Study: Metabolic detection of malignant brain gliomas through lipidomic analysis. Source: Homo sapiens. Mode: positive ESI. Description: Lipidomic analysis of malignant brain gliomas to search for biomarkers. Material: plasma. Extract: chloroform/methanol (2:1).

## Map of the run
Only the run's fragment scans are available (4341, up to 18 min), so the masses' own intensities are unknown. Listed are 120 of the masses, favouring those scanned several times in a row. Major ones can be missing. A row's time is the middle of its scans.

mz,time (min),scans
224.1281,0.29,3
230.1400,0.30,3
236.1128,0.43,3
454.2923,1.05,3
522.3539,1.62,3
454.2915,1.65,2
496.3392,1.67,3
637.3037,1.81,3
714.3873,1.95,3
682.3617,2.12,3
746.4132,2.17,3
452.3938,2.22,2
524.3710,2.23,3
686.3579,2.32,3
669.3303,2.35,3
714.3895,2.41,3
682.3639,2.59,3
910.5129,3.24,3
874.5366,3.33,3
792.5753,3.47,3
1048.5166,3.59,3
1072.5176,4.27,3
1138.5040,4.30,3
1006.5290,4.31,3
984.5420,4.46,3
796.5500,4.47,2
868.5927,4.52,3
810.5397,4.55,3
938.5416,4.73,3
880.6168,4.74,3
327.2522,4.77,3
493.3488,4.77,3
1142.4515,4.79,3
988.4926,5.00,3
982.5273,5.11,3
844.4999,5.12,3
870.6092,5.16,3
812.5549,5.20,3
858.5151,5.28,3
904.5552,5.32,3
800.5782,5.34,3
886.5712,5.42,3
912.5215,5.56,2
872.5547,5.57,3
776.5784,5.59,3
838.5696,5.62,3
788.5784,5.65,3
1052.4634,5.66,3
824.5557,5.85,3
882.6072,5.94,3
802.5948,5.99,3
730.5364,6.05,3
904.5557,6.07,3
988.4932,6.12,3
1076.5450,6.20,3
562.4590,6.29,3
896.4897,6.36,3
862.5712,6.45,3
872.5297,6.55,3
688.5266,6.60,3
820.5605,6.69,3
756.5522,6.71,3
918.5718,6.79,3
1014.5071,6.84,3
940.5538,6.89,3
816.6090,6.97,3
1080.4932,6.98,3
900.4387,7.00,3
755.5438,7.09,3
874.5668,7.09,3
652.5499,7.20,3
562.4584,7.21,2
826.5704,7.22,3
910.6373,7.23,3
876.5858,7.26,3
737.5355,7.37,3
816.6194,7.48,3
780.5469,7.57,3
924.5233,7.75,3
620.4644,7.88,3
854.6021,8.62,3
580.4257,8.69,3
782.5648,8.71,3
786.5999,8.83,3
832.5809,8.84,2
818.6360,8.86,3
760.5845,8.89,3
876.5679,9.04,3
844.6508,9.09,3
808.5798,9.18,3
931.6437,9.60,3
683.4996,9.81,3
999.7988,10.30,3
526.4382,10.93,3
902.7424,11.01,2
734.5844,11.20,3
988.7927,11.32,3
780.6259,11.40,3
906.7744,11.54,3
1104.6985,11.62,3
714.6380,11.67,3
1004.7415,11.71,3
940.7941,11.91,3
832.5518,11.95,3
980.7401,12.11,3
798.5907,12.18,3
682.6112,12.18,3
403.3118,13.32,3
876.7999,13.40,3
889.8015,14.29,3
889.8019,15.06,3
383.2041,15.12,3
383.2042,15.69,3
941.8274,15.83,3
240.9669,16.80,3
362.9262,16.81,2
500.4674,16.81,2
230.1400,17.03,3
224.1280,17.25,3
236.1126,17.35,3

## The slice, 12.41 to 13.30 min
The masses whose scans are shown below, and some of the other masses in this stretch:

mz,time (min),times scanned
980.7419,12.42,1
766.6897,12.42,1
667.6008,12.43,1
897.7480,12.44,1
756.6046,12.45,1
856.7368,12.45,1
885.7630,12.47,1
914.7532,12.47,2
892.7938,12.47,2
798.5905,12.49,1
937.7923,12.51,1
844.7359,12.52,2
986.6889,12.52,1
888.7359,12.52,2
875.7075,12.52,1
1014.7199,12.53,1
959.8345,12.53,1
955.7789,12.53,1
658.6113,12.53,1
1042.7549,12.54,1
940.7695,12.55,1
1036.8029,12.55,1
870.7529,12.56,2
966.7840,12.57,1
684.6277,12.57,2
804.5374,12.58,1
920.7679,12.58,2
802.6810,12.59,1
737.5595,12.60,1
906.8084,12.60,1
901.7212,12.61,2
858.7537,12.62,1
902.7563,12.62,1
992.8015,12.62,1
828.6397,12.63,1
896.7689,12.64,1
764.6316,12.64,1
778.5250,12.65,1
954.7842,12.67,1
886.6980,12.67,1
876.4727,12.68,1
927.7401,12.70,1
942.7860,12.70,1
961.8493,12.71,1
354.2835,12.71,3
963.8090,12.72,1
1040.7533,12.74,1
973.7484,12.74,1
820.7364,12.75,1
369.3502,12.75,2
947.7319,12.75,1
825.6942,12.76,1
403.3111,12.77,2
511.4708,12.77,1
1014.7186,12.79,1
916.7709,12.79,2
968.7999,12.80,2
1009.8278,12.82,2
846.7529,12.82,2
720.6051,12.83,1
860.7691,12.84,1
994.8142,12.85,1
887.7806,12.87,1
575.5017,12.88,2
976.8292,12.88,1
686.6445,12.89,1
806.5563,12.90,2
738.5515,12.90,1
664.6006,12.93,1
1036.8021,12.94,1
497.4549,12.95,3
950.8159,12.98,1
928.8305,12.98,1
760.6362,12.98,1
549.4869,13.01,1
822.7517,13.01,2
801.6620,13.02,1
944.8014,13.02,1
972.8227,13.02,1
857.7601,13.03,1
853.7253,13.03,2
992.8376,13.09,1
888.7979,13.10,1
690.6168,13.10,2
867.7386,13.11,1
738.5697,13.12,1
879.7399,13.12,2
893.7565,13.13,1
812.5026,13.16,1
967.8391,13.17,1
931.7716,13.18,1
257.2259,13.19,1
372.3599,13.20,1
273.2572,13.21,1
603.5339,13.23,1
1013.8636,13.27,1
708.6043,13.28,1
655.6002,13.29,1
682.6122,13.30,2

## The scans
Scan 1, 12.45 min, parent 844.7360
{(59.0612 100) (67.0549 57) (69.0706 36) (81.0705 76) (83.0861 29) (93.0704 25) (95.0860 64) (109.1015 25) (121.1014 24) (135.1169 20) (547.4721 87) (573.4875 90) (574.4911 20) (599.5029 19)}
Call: triacylglycerol; TG 50:4; C53H94O6; [M+NH4]+. Sum composition; the individual chains are not resolved.
Annotated peaks: 67.0549: C5H7+; 69.0706: C5H9+; 81.0705: C6H9+; 83.0861: C6H11+; 93.0704: C7H9+; 95.0860: C7H11+; 109.1015: C8H13+; 121.1014: C9H13+; 135.1169: C10H15+; 547.4721: C35H63O4+; 573.4875: C37H65O4+; 599.5029: C39H67O4+

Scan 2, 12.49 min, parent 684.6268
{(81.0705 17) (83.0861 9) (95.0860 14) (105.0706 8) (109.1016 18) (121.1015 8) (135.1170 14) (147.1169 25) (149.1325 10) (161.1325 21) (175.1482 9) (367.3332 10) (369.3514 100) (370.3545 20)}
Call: Likely formula C45H78O3 ([M+NH4]+, ion C45H82NO3+). Confidence 0.90. Likely class: Steroids and steroid derivatives.
Annotated peaks: 81.0705: C6H9+; 83.0861: C6H11+; 95.0860: C7H11+; 105.0706: C8H9+; 109.1016: C8H13+; 121.1015: C9H13+; 135.1170: C10H15+; 147.1169: C11H15+; 149.1325: C11H17+; 161.1325: C12H17+; 175.1482: C13H19+; 369.3514: C27H45+

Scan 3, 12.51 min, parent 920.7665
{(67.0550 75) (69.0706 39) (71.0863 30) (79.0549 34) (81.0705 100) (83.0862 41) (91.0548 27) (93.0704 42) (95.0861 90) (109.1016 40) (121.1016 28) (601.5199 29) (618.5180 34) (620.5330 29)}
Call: Ion formula probably C59H102NO6+. Confidence 0.75.
Annotated peaks: 67.0550: C5H7+; 69.0706: C5H9+; 71.0863: C5H11+; 79.0549: C6H7+; 81.0705: C6H9+; 83.0862: C6H11+; 91.0548: C7H7+; 93.0704: C7H9+; 95.0861: C7H11+; 109.1016: C8H13+; 121.1016: C9H13+; 601.5199: C39H69O4+

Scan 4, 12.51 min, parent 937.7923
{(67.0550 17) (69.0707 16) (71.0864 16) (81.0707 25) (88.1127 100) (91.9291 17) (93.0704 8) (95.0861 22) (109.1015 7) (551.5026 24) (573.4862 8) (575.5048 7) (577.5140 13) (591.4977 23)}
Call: Ion formula probably C59H105N2O6+. Another ion of the same compound would help confirm this. Confidence 0.68.
Annotated peaks: 67.0550: C5H7+; 69.0707: C5H9+; 71.0864: C5H11+; 81.0707: C6H9+; 88.1127: C5H14N+; 93.0704: C7H9+; 95.0861: C7H11+; 109.1015: C8H13+; 551.5026: C35H67O4+; 591.4977: C37H67O5+

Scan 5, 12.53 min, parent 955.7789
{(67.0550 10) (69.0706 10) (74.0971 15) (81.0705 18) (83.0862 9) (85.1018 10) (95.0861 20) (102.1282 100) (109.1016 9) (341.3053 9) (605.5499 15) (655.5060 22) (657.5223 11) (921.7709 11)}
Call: Small ions: 109.1016 C8H13+, 102.1282 C6H16N+, 95.0861 C7H11+, 85.1018 C6H13+, 83.0862 C6H11+, 81.0705 C6H9+, 74.0971 C4H12N+, 69.0706 C5H9+, 67.0550 C5H7+.

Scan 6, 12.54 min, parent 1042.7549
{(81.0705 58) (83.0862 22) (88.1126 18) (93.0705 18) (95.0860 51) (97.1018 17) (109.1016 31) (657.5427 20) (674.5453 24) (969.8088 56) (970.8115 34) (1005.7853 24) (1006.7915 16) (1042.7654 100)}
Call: Small ions: 109.1016 C8H13+, 97.1018 C7H13+, 95.0860 C7H11+, 93.0705 C7H9+, 88.1126 C5H14N+, 83.0862 C6H11+, 81.0705 C6H9+.

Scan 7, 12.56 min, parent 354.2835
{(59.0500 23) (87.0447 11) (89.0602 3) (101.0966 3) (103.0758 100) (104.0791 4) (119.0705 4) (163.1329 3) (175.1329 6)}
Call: Likely formula C17H36O6 ([M+NH4]+, ion C17H40NO6+). Confidence 0.95. Likely class: Organooxygen compounds.
Ranked candidates for C17H36O6 [M+NH4]+: CCCCOCCOCCOCOCCOCCOCCCC (42%); not listed (58%)
Annotated peaks: 59.0500: C3H7O+; 87.0447: C4H7O2+; 103.0758: C5H11O2+; 175.1329: C9H19O3+

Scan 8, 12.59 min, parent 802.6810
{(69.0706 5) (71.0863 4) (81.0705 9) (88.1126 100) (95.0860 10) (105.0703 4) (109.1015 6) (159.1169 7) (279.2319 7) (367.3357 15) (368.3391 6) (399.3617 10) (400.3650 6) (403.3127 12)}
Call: Small ions: 159.1169 C12H15+, 109.1015 C8H13+, 95.0860 C7H11+, 88.1126 C5H14N+, 81.0705 C6H9+, 69.0706 C5H9+.

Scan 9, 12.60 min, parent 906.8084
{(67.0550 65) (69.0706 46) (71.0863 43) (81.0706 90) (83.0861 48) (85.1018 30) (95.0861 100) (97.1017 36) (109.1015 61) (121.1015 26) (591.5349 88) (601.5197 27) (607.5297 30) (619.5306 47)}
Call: Small ions: 121.1015 C9H13+, 109.1015 C8H13+, 97.1017 C7H13+, 95.0861 C7H11+, 85.1018 C6H13+, 83.0861 C6H11+, 81.0706 C6H9+, 71.0863 C5H11+, 69.0706 C5H9+, 67.0550 C5H7+.

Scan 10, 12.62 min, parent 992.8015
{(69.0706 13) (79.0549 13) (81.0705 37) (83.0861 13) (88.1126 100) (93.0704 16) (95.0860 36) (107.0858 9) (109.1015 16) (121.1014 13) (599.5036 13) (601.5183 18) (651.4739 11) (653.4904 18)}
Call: Small ions: 121.1014 C9H13+, 109.1015 C8H13+, 107.0858 C8H11+, 95.0860 C7H11+, 93.0704 C7H9+, 88.1126 C5H14N+, 83.0861 C6H11+, 81.0705 C6H9+, 79.0549 C6H7+, 69.0706 C5H9+.

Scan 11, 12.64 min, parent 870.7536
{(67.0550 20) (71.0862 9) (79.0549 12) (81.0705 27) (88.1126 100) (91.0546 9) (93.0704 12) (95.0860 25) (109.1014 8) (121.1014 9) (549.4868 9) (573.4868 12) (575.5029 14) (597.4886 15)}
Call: The ion is C55H100NO6+. Confidence 1.00.
Annotated peaks: 67.0550: C5H7+; 71.0862: C5H11+; 79.0549: C6H7+; 81.0705: C6H9+; 91.0546: C7H7+; 93.0704: C7H9+; 95.0860: C7H11+; 109.1014: C8H13+; 121.1014: C9H13+; 549.4868: C35H65O4+; 573.4868: C37H65O4+; 575.5029: C37H67O4+; 597.4886: C39H65O4+

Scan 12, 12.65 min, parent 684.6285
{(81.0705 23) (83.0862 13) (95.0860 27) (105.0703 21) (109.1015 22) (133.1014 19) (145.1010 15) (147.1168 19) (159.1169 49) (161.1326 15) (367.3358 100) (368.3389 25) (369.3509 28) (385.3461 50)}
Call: Likely formula C45H78O3 ([M+NH4]+, ion C45H82NO3+). Confidence 0.96. Likely class: Steroids and steroid derivatives.
Ranked candidates for C45H78O3 [M+NH4]+: CCCCCCCCC=CCCCCCCCC(=O)OC1C=C2CC(O)CCC2(C)C2CCC3(C)C(C(C)CCCC(C)C)CCC3C12 (5%); CCCCCCCCC=CCCCCCCCC(=O)OC1CC(O)CC2=CCC3C4CCC(C(C)CCCC(C)C)C4(C)CCC3C21C (4%); CCCCCCCCC=CCCCCCCCC(=O)OC1CCC2(C)C(=CC(O)C3C2CCC2(C)C(C(C)CCCC(C)C)CCC32)C1 (4%); not listed (87%)
Annotated peaks: 81.0705: C6H9+; 83.0862: C6H11+; 95.0860: C7H11+; 105.0703: C8H9+; 109.1015: C8H13+; 133.1014: C10H13+; 145.1010: C11H13+; 147.1168: C11H15+; 159.1169: C12H15+; 161.1326: C12H17+; 367.3358: C27H43+; 369.3509: C27H45+; 385.3461: C27H45O+

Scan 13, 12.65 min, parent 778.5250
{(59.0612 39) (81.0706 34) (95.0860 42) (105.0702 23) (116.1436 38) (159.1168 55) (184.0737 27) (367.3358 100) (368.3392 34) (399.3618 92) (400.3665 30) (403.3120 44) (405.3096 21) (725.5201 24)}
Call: Small ions: 159.1168 C12H15+, 116.1436 C7H18N+, 105.0702 C8H9+, 95.0860 C7H11+, 81.0706 C6H9+, 59.0612 C2H7N2+.

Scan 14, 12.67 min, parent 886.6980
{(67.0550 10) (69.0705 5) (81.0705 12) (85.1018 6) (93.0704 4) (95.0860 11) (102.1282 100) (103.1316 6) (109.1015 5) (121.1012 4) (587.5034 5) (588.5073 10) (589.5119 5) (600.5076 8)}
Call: Small ions: 102.1282 C6H16N+, 95.0860 C7H11+, 85.1018 C6H13+, 81.0705 C6H9+, 67.0550 C5H7+.

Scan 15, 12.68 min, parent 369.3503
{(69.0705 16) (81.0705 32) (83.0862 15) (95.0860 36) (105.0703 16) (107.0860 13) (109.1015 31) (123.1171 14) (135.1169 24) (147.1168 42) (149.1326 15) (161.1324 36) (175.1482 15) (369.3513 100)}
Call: The ion is C27H45+. Confidence 1.00. Likely class: Steroids and steroid derivatives. May be an in-source fragment.
Annotated peaks: 69.0705: C5H9+; 81.0705: C6H9+; 83.0862: C6H11+; 95.0860: C7H11+; 105.0703: C8H9+; 107.0860: C8H11+; 109.1015: C8H13+; 123.1171: C9H15+; 135.1169: C10H15+; 147.1168: C11H15+; 149.1326: C11H17+; 161.1324: C12H17+; 175.1482: C13H19+; 369.3513: precursor

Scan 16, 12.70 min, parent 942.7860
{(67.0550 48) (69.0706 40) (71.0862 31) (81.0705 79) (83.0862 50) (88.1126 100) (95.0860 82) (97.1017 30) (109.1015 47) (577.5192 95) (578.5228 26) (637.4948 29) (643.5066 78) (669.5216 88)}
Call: Ion formula probably C57H109KNO6+. Another ion of the same compound would help confirm this. Confidence 0.69.
Annotated peaks: 67.0550: C5H7+; 69.0706: C5H9+; 71.0862: C5H11+; 81.0705: C6H9+; 83.0862: C6H11+; 88.1126: C5H14N+; 95.0860: C7H11+; 97.1017: C7H13+; 109.1015: C8H13+; 577.5192: C37H69O4+; 643.5066: C39H72KO4+; 669.5216: C41H74KO4+

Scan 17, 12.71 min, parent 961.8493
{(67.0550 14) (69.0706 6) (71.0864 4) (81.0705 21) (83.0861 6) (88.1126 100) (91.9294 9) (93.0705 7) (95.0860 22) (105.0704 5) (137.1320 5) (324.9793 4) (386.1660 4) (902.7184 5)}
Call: Small ions: 105.0704 C8H9+, 95.0860 C7H11+, 93.0705 C7H9+, 88.1126 C5H14N+, 83.0861 C6H11+, 81.0705 C6H9+, 69.0706 C5H9+, 67.0550 C5H7+.

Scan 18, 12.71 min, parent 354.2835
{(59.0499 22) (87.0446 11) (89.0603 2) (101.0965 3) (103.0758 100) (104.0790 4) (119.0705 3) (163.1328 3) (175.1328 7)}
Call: Likely formula C17H36O6 ([M+NH4]+, ion C17H40NO6+). Confidence 0.95. Likely class: Organooxygen compounds.
Ranked candidates for C17H36O6 [M+NH4]+: CCCCOCCOCCOCOCCOCCOCCCC (42%); not listed (58%)
Annotated peaks: 59.0499: C3H7O+; 87.0446: C4H7O2+; 103.0758: C5H11O2+; 175.1328: C9H19O3+

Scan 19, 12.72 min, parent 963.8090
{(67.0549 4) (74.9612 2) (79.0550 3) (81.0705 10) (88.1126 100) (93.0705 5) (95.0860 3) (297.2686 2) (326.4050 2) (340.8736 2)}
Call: Ion formula probably C61H107N2O6+. Another ion of the same compound would help confirm this. Confidence 0.87.
Annotated peaks: 67.0549: C5H7+; 81.0705: C6H9+; 88.1126: C5H14N+; 93.0705: C7H9+

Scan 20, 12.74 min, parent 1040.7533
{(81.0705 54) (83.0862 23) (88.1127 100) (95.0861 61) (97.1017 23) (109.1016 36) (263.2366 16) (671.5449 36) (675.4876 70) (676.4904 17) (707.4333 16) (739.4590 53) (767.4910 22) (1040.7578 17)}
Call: Small ions: 109.1016 C8H13+, 97.1017 C7H13+, 95.0861 C7H11+, 88.1127 C5H14N+, 83.0862 C6H11+, 81.0705 C6H9+.

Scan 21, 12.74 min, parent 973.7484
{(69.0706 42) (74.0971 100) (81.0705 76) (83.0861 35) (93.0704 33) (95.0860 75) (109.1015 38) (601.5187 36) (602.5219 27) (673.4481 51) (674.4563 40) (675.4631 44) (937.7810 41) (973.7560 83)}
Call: Small ions: 109.1015 C8H13+, 95.0860 C7H11+, 93.0704 C7H9+, 83.0861 C6H11+, 81.0705 C6H9+, 74.0971 C4H12N+, 69.0706 C5H9+.

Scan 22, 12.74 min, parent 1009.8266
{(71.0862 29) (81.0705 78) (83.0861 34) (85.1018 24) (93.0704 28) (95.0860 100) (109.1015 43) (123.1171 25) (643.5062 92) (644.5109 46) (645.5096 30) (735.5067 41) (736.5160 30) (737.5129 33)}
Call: Small ions: 123.1171 C9H15+, 109.1015 C8H13+, 95.0860 C7H11+, 93.0704 C7H9+, 85.1018 C6H13+, 83.0861 C6H11+, 81.0705 C6H9+, 71.0862 C5H11+.

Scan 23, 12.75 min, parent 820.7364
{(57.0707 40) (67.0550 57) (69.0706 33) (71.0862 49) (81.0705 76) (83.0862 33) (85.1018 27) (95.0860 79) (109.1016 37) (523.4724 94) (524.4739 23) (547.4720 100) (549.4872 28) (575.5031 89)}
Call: [M+NH4]+ of TG 48:2, C51H94O6 (rule-based lipid annotation).
Annotated peaks: 57.0707: C4H9+; 67.0550: C5H7+; 69.0706: C5H9+; 71.0862: C5H11+; 81.0705: C6H9+; 83.0862: C6H11+; 85.1018: C6H13+; 95.0860: C7H11+; 109.1016: C8H13+; 523.4724: C33H63O4+; 547.4720: C35H63O4+; 549.4872: C35H65O4+; 575.5031: C37H67O4+

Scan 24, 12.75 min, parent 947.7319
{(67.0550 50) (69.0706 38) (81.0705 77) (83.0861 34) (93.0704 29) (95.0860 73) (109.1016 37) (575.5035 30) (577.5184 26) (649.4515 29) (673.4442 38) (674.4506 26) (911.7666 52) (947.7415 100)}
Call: Small ions: 109.1016 C8H13+, 95.0860 C7H11+, 93.0704 C7H9+, 83.0861 C6H11+, 81.0705 C6H9+, 69.0706 C5H9+, 67.0550 C5H7+.

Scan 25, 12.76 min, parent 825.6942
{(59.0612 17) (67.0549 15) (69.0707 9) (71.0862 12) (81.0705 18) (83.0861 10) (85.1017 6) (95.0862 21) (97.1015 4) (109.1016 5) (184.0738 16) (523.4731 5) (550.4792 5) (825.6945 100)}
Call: Elutes with scan 23, and together they fit one molecule, C51H94O6, as [M+NH4]+ there and [M+Na]+ here. Without that clue: Small ions: 109.1016 C8H13+, 97.1015 C7H13+, 95.0862 C7H11+, 85.1017 C6H13+, 83.0861 C6H11+, 81.0705 C6H9+, 71.0862 C5H11+, 69.0707 C5H9+, 67.0549 C5H7+, 59.0612 C2H7N2+.

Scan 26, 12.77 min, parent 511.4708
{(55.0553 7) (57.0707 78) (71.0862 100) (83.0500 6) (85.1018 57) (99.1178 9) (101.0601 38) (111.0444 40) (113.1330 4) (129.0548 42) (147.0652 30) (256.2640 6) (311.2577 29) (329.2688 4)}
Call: The ion is C32H63O4+. Confidence 0.99. Likely class: Fatty Acyls.
Annotated peaks: 55.0553: C4H7+; 57.0707: C4H9+; 71.0862: C5H11+; 83.0500: C5H7O+; 85.1018: C6H13+; 99.1178: C7H15+; 101.0601: C5H9O2+; 111.0444: C6H7O2+; 129.0548: C6H9O3+; 147.0652: C6H11O4+; 311.2577: C19H35O3+

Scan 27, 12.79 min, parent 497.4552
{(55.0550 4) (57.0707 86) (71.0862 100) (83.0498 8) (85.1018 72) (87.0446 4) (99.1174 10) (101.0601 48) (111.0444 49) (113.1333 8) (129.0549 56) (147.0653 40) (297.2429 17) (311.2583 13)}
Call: The ion is C31H61O4+. Confidence 0.99.
Annotated peaks: 57.0707: C4H9+; 71.0862: C5H11+; 83.0498: C5H7O+; 85.1018: C6H13+; 99.1174: C7H15+; 101.0601: C5H9O2+; 111.0444: C6H7O2+; 113.1333: C8H17+; 129.0549: C6H9O3+; 147.0653: C6H11O4+; 297.2429: C18H33O3+; 311.2583: C19H35O3+

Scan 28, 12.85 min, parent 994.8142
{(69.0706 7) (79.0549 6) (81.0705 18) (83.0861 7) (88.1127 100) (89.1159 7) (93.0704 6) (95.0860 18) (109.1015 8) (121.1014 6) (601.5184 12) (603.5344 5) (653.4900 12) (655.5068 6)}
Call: Small ions: 121.1014 C9H13+, 109.1015 C8H13+, 95.0860 C7H11+, 93.0704 C7H9+, 88.1127 C5H14N+, 83.0861 C6H11+, 81.0705 C6H9+, 79.0549 C6H7+, 69.0706 C5H9+.

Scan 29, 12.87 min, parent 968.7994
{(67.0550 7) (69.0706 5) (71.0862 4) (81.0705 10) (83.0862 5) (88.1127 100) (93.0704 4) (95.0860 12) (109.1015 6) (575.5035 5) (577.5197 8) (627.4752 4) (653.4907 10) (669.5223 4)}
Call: Small ions: 109.1015 C8H13+, 95.0860 C7H11+, 88.1127 C5H14N+, 81.0705 C6H9+, 67.0550 C5H7+.

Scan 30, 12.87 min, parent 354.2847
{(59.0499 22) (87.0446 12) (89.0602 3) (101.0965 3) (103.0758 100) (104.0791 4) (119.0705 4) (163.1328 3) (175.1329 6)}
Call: Likely formula C17H36O6 ([M+NH4]+, ion C17H40NO6+). Confidence 0.95. Likely class: Organooxygen compounds.
Ranked candidates for C17H36O6 [M+NH4]+: CCCCOCCOCCOCOCCOCCOCCCC (42%); not listed (58%)
Annotated peaks: 59.0499: C3H7O+; 87.0446: C4H7O2+; 103.0758: C5H11O2+; 175.1329: C9H19O3+

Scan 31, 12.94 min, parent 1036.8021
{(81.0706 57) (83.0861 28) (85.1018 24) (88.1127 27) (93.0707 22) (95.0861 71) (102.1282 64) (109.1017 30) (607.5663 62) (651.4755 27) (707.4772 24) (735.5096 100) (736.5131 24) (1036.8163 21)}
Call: Small ions: 109.1017 C8H13+, 102.1282 C6H16N+, 95.0861 C7H11+, 93.0707 C7H9+, 88.1127 C5H14N+, 85.1018 C6H13+, 83.0861 C6H11+, 81.0706 C6H9+.

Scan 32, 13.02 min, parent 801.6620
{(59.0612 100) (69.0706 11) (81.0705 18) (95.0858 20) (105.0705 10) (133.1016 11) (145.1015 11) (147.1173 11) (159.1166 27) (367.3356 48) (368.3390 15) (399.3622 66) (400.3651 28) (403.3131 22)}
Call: Small ions: 159.1166 C12H15+, 147.1173 C11H15+, 145.1015 C11H13+, 133.1016 C10H13+, 105.0705 C8H9+, 95.0858 C7H11+, 81.0705 C6H9+, 69.0706 C5H9+, 59.0612 C2H7N2+.

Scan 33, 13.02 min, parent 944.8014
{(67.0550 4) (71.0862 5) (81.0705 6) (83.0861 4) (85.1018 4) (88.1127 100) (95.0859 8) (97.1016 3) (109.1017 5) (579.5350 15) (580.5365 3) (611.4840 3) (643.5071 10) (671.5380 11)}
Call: Small ions: 95.0859 C7H11+, 88.1127 C5H14N+, 81.0705 C6H9+, 71.0862 C5H11+.

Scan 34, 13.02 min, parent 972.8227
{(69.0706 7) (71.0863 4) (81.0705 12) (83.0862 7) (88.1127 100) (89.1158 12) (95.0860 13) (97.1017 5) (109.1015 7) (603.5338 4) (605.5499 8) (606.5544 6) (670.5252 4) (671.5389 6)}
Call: Small ions: 109.1015 C8H13+, 95.0860 C7H11+, 88.1127 C5H14N+, 83.0862 C6H11+, 81.0705 C6H9+, 69.0706 C5H9+.

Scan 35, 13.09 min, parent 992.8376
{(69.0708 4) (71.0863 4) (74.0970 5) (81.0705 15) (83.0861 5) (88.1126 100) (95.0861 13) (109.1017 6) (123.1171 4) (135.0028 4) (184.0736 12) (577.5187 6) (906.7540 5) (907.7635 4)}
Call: Small ions: 109.1017 C8H13+, 95.0861 C7H11+, 88.1126 C5H14N+, 83.0861 C6H11+, 81.0705 C6H9+, 74.0970 C4H12N+.

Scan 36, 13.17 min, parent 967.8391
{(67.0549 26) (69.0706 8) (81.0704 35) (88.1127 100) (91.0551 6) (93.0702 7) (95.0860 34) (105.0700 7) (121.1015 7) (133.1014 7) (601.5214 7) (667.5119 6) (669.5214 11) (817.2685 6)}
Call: Ion formula probably C61H111N2O6+. Another ion of the same compound would help confirm this. Confidence 0.84.
Annotated peaks: 67.0549: C5H7+; 69.0706: C5H9+; 81.0704: C6H9+; 88.1127: C5H14N+; 91.0551: C7H7+; 93.0702: C7H9+; 95.0860: C7H11+; 105.0700: C8H9+; 121.1015: C9H13+; 133.1014: C10H13+; 601.5214: C39H69O4+; 669.5214: C41H69N2O5+

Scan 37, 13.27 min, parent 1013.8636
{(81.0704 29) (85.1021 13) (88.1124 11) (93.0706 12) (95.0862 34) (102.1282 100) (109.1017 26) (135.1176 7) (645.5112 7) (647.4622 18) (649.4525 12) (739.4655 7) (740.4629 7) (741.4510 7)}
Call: Small ions: 135.1176 C10H15+, 109.1017 C8H13+, 102.1282 C6H16N+, 95.0862 C7H11+, 93.0706 C7H9+, 88.1124 C5H14N+, 85.1021 C6H13+, 81.0704 C6H9+.

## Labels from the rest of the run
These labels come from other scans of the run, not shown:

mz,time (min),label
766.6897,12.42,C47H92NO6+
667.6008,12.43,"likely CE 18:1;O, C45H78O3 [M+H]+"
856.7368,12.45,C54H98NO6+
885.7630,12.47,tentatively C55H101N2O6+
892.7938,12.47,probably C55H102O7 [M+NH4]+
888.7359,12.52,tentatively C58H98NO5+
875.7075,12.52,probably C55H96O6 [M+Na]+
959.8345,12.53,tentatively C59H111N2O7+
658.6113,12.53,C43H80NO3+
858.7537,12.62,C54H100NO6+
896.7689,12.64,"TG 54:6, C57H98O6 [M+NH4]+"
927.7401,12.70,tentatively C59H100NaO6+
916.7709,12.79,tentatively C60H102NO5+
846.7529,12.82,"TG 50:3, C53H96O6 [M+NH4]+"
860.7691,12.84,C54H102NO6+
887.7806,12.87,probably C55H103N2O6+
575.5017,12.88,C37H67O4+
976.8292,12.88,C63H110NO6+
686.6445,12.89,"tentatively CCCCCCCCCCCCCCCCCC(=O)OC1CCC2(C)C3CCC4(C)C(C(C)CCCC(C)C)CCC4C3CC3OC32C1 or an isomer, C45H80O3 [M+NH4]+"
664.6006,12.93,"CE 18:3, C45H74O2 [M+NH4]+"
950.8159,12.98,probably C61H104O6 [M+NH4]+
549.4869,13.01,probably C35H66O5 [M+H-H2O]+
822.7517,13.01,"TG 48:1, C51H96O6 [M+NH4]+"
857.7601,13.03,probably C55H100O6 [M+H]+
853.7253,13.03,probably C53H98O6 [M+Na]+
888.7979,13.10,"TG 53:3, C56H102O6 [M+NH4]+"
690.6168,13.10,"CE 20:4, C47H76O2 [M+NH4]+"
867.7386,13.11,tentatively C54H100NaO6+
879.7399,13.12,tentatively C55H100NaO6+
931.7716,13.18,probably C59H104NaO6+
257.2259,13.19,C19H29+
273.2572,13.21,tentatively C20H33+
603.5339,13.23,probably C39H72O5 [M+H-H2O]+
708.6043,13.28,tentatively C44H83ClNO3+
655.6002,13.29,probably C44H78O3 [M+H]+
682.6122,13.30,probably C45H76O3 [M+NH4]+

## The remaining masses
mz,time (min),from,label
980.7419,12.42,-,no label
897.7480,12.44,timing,probably [M+Na]+ of the molecule that gives 892.7938 (C55H102O7)
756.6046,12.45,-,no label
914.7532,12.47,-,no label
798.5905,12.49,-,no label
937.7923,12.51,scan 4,tentatively C59H105N2O6+
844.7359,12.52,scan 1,"TG 50:4, C53H94O6 [M+NH4]+"
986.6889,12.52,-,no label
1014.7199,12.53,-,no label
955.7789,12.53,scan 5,no label
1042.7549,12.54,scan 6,no label
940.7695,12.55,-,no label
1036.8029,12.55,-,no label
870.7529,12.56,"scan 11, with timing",probably [M+NH4]+ of the molecule that gives 875.7075 (C55H96O6)
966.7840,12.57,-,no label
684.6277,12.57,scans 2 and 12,probably C45H78O3 [M+NH4]+
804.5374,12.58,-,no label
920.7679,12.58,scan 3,tentatively C59H102NO6+
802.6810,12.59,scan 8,no label
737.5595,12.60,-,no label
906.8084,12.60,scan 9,no label
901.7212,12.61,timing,probably [M+Na]+ of the molecule that gives 896.7689 (TG 54:6)
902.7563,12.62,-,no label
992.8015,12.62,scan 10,no label
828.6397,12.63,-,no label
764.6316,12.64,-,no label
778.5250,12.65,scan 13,no label
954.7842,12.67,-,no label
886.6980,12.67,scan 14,no label
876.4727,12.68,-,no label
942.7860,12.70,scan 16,tentatively C57H109KNO6+
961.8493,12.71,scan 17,no label
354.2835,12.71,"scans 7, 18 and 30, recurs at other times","probably C17H36O6 [M+NH4]+ (perhaps background, or a peak's tail)"
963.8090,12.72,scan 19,tentatively C61H107N2O6+
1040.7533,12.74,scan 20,no label
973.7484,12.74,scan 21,no label
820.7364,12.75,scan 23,"TG 48:2, C51H94O6 [M+NH4]+"
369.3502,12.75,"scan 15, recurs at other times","C27H45+ (perhaps background, or a peak's tail)"
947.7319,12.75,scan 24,no label
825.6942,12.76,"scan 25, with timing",probably [M+Na]+ of the molecule that gives 820.7364 (TG 48:2)
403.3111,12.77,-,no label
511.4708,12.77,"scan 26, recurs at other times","C32H63O4+ (perhaps background, or a peak's tail)"
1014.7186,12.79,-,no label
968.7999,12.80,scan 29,no label
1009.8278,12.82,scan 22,no label
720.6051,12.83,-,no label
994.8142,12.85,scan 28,no label
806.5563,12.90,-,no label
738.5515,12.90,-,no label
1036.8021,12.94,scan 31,no label
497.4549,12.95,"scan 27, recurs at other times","C31H61O4+ (perhaps background, or a peak's tail)"
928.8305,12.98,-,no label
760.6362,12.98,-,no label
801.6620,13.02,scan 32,no label
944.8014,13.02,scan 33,no label
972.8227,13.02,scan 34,no label
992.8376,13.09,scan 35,no label
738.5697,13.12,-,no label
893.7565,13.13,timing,probably [M+Na]+ of the molecule that gives 888.7979 (TG 53:3)
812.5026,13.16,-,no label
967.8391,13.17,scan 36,tentatively C61H111N2O6+
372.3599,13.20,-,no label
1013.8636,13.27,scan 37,no label

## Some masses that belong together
- At 12.47 min, 2 masses probably come from one molecule, C55H102O7: 892.7938 [M+NH4]+ and 897.7480 [M+Na]+.
- At 12.52 min, 2 masses probably come from one molecule, C55H96O6: 875.7075 [M+Na]+ and 870.7529 [M+NH4]+.
- At 12.64 min, 2 masses probably come from one molecule, TG 54:6 (C57H98O6): 896.7689 [M+NH4]+ and 901.7212 [M+Na]+.
- At 12.75 min, 2 masses probably come from one molecule, TG 48:2 (C51H94O6): 820.7364 [M+NH4]+ and 825.6942 [M+Na]+.
- At 13.10 min, 2 masses probably come from one molecule, TG 53:3 (C56H102O6): 888.7979 [M+NH4]+ and 893.7565 [M+Na]+.